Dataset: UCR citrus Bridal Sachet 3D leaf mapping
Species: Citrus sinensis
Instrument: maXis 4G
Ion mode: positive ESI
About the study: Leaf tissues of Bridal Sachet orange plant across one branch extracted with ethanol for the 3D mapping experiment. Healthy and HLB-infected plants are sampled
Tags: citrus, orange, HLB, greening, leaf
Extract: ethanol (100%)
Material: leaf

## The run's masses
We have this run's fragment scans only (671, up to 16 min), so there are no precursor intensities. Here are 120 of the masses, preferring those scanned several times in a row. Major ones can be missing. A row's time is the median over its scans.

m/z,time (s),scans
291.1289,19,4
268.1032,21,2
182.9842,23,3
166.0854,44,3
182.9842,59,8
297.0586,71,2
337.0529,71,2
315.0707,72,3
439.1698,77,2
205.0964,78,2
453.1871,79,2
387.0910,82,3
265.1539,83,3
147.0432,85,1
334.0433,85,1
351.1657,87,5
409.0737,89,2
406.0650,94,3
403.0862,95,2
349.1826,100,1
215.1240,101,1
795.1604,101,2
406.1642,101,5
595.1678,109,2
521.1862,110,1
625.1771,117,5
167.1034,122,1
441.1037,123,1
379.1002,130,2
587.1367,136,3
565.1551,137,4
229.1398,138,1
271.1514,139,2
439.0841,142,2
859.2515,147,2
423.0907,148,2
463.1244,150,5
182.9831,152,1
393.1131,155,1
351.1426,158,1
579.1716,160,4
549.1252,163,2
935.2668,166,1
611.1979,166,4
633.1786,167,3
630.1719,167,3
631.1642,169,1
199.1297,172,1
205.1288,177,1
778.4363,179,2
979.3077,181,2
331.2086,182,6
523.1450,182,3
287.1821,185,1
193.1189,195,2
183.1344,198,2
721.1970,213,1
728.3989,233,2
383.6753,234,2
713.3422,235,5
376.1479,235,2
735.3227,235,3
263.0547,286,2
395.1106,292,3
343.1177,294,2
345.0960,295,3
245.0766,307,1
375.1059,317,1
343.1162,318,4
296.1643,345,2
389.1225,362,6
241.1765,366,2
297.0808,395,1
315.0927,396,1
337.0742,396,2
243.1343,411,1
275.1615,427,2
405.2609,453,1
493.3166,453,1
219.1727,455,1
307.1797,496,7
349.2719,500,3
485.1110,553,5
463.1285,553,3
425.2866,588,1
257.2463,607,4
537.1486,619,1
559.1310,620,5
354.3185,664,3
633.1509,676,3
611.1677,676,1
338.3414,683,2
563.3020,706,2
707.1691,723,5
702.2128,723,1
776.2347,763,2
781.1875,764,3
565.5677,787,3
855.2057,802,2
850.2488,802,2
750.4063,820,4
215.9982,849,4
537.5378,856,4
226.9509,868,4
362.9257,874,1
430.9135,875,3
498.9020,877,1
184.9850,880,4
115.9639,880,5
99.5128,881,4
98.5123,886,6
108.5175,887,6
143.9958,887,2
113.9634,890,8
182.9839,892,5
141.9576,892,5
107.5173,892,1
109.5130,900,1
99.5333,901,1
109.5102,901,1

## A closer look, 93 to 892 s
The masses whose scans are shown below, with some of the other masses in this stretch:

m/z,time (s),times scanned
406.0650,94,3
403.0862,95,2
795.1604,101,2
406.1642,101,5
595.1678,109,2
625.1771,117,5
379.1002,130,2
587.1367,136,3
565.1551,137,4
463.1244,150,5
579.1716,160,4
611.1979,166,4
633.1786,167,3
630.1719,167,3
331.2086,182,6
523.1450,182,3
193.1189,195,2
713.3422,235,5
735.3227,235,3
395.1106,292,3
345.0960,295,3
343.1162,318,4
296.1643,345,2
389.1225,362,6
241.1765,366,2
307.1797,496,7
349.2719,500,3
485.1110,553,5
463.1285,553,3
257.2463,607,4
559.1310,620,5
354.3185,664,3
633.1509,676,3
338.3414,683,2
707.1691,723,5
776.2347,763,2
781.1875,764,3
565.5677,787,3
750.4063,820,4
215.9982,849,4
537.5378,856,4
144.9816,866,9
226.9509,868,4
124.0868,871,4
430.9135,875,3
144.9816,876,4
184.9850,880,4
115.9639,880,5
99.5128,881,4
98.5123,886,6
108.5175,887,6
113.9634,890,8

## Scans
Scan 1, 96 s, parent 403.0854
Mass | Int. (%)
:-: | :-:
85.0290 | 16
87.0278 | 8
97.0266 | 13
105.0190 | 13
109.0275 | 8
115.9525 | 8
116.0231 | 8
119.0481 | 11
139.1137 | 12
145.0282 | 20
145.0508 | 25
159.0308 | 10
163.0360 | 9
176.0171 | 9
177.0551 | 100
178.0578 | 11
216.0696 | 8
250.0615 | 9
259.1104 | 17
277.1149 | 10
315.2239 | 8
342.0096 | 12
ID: Ion C16H19O12+, likely [M+H]+ of C16H18O12; structure open. This scan alone may not settle the call.
Fragment ions: 85.0290 C4H5O2+ | 97.0266 C5H5O2+ | 105.0190 C3H5O4+ | 109.0275 C6H5O2+ | 119.0481 C8H7O+ | 145.0282 C9H5O2+ | 177.0551 C10H9O3+

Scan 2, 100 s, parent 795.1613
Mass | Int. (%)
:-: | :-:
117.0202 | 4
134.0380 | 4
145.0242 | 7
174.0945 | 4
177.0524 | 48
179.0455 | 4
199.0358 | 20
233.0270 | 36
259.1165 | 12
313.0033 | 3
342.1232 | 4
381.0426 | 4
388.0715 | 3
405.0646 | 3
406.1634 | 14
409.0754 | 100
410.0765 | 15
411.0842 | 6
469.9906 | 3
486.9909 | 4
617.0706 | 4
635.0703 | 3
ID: Ion formula C32H36NaO22+; adduct and structure open.
Fragment ions: 145.0242 C7H6NaO2+ | 179.0455 C11H8NaO+ | 199.0358 C10H8NaO3+

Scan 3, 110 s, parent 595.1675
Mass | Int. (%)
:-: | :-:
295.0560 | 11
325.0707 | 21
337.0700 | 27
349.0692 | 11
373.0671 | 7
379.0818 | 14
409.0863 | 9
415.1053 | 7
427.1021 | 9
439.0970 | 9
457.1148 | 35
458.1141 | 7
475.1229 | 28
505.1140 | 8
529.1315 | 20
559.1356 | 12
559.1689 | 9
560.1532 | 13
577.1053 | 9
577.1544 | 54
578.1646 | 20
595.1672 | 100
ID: C27H30O15, [M+H]+: Vicenin 2 or an isomer (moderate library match). O=c1cc(-c2ccc(O)cc2)oc2c(C3OC(CO)C(O)C(O)C3O)c(O)c(C3OC(CO)C(O)C(O)C3O)c(O)c12.
Fragment ions: 325.0707 C18H13O6+ | 337.0700 C19H13O6+ | 427.1021 C22H19O9+ | 475.1229 C23H23O11+ | 529.1315 C26H25O12+ | 577.1544 C27H29O14+ (H2O lost) | 595.1672 precursor

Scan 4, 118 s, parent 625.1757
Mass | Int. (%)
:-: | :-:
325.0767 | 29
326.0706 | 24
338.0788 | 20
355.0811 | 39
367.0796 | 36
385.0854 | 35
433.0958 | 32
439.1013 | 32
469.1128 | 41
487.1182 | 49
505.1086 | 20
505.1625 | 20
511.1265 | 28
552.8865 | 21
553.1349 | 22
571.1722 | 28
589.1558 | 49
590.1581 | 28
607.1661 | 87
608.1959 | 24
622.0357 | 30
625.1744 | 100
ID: Ion formula C28H33O16+; adduct and structure open.
Fragment ions: 325.0767 C11H17O11+ | 355.0811 C19H15O7+ | 367.0796 C20H15O7+ | 433.0958 C17H21O13+ | 469.1128 C17H25O15+ | 487.1182 C24H23O11+ | 505.1086 C27H21O10+ | 553.1349 C28H25O12+ | 589.1558 C28H29O14+ (2 H2O lost) | 607.1661 C28H31O15+ (H2O lost) | 625.1744 precursor

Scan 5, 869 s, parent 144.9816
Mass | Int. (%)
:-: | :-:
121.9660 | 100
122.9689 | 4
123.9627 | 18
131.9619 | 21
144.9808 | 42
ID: Likely inorganic or metal-containing ion.

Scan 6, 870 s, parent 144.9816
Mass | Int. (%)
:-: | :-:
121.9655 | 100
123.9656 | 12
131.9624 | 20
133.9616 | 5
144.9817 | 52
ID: Likely inorganic or metal-containing ion.

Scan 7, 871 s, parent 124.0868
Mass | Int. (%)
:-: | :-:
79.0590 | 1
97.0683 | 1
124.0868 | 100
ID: Ion formula probably C6H10N3+. This scan alone may not settle the call.

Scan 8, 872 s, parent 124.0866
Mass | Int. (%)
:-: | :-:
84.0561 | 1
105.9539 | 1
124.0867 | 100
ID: Ion formula probably C6H10N3+.
Fragment ions: 84.0561 C3H6N3+ (C3H4 lost) | 124.0867 precursor

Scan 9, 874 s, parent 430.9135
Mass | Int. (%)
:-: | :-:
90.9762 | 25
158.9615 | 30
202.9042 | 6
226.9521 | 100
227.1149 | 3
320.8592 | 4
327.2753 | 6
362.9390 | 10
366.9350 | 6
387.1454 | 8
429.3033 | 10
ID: Likely salt cluster ion.

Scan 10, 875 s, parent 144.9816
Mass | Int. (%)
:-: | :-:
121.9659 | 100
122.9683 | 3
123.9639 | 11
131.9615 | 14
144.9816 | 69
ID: Likely inorganic or metal-containing ion.

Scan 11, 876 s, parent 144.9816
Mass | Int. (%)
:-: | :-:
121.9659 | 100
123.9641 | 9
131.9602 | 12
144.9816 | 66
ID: Likely inorganic or metal-containing ion.

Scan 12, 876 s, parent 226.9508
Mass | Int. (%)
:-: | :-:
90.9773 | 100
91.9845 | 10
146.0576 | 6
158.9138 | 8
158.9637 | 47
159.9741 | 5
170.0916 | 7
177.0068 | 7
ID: Likely salt cluster ion.

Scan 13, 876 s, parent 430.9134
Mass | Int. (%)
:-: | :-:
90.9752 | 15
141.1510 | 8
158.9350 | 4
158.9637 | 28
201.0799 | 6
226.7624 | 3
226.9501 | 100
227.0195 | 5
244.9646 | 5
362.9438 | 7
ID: Likely salt cluster ion.

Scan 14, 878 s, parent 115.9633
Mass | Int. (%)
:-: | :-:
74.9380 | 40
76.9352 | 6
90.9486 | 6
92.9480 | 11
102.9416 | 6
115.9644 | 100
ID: Likely inorganic or metal-containing ion. This scan alone may not settle the call.

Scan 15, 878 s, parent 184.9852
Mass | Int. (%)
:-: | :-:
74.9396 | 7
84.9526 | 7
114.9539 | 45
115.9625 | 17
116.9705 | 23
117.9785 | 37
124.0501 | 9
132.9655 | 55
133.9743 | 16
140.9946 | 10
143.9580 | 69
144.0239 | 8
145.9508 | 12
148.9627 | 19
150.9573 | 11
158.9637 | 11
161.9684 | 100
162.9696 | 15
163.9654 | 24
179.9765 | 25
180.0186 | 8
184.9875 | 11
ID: Likely inorganic or metal-containing ion.

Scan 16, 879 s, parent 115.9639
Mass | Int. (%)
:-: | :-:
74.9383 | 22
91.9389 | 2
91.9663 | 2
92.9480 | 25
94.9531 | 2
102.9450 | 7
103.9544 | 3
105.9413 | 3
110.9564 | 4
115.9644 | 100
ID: Likely inorganic or metal-containing ion.

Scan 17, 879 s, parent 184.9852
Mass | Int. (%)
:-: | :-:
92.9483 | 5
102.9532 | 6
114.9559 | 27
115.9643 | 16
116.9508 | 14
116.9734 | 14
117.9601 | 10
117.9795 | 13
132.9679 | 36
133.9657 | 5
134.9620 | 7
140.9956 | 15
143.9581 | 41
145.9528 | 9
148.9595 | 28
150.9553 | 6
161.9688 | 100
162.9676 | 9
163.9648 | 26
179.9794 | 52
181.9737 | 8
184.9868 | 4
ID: Likely inorganic or metal-containing ion.

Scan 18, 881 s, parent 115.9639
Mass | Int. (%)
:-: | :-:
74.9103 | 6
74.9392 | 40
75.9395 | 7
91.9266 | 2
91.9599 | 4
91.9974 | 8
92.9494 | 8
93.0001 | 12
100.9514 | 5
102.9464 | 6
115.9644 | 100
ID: Likely inorganic or metal-containing ion.

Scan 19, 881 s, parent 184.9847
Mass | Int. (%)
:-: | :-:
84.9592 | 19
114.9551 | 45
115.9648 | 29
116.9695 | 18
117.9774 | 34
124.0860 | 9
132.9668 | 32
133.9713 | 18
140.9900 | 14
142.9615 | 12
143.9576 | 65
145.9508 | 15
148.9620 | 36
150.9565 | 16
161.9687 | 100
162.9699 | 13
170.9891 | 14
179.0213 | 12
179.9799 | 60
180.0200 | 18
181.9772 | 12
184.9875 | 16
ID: Likely inorganic or metal-containing ion. This scan alone may not settle the call.

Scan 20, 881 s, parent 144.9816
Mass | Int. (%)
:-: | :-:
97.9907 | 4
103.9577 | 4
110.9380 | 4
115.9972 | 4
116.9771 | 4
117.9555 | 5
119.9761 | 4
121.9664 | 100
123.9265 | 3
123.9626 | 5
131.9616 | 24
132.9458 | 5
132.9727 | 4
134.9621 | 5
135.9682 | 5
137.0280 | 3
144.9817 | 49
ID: Likely inorganic or metal-containing ion.

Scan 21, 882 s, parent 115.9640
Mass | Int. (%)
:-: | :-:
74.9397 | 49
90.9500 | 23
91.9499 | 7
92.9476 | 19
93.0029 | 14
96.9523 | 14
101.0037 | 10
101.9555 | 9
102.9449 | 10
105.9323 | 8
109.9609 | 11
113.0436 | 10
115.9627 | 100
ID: Likely inorganic or metal-containing ion. This scan alone may not settle the call.

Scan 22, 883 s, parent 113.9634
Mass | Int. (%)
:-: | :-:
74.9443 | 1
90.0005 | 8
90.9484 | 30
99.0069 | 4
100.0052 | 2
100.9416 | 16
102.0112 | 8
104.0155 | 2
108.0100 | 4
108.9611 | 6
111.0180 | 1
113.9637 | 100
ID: Likely inorganic or metal-containing ion.

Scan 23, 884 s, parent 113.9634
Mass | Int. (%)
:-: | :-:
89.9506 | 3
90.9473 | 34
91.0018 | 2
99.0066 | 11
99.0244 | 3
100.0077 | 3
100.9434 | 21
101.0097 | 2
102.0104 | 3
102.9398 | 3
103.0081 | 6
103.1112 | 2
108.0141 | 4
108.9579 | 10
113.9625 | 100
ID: Likely inorganic or metal-containing ion.

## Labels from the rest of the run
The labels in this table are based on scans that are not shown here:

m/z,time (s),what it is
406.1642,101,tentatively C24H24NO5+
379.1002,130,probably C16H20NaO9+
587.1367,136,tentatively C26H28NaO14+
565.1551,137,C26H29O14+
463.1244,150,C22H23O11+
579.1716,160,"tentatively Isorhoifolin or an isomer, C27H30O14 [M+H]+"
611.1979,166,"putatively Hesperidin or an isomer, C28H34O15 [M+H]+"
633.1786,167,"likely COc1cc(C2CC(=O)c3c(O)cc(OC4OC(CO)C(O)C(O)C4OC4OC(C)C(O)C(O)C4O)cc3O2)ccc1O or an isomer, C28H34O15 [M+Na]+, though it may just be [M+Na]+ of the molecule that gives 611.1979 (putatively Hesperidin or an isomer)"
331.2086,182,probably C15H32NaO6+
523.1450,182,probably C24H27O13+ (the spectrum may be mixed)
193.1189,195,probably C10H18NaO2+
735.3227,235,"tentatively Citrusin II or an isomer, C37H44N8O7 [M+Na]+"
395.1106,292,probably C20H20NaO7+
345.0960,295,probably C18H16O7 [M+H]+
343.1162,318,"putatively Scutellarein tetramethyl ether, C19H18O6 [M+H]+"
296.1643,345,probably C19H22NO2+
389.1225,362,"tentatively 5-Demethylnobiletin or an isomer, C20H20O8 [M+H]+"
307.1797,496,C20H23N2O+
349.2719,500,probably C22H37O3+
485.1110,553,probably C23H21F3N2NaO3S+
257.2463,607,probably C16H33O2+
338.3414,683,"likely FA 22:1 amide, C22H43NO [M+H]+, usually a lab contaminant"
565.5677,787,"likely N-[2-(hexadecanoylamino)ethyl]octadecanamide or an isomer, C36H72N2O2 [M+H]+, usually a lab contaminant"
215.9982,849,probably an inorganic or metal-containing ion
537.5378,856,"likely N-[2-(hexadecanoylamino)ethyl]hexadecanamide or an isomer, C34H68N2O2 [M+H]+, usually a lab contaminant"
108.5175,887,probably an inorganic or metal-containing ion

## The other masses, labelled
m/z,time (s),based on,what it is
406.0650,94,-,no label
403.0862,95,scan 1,probably C16H18O12 [M+H]+
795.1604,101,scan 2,C32H36NaO22+
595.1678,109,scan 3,"tentatively Vicenin 2 or an isomer, C27H30O15 [M+H]+"
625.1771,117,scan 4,C28H33O16+
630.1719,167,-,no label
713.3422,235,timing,probably [M+H]+ of the molecule that gives 735.3227 (tentatively Citrusin II or an isomer)
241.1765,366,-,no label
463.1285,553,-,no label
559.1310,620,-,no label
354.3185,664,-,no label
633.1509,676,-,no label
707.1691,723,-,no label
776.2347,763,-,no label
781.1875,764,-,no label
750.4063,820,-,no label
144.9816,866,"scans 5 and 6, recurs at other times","probably an inorganic or metal-containing ion (perhaps background, or a peak's tail)"
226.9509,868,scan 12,probably a salt cluster ion
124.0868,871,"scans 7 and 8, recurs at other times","tentatively C6H10N3+ (perhaps background, or a peak's tail)"
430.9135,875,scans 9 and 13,probably a salt cluster ion
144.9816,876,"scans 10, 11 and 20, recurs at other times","probably an inorganic or metal-containing ion (perhaps background, or a peak's tail)"
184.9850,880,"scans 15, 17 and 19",probably an inorganic or metal-containing ion
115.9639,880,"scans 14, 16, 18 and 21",probably an inorganic or metal-containing ion
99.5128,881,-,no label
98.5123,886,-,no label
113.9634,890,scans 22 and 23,probably an inorganic or metal-containing ion

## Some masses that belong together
- At 235 s, 2 masses probably come from one molecule, tentatively Citrusin II or an isomer (C37H44N8O7): 735.3227 [M+Na]+ and 713.3422 [M+H]+.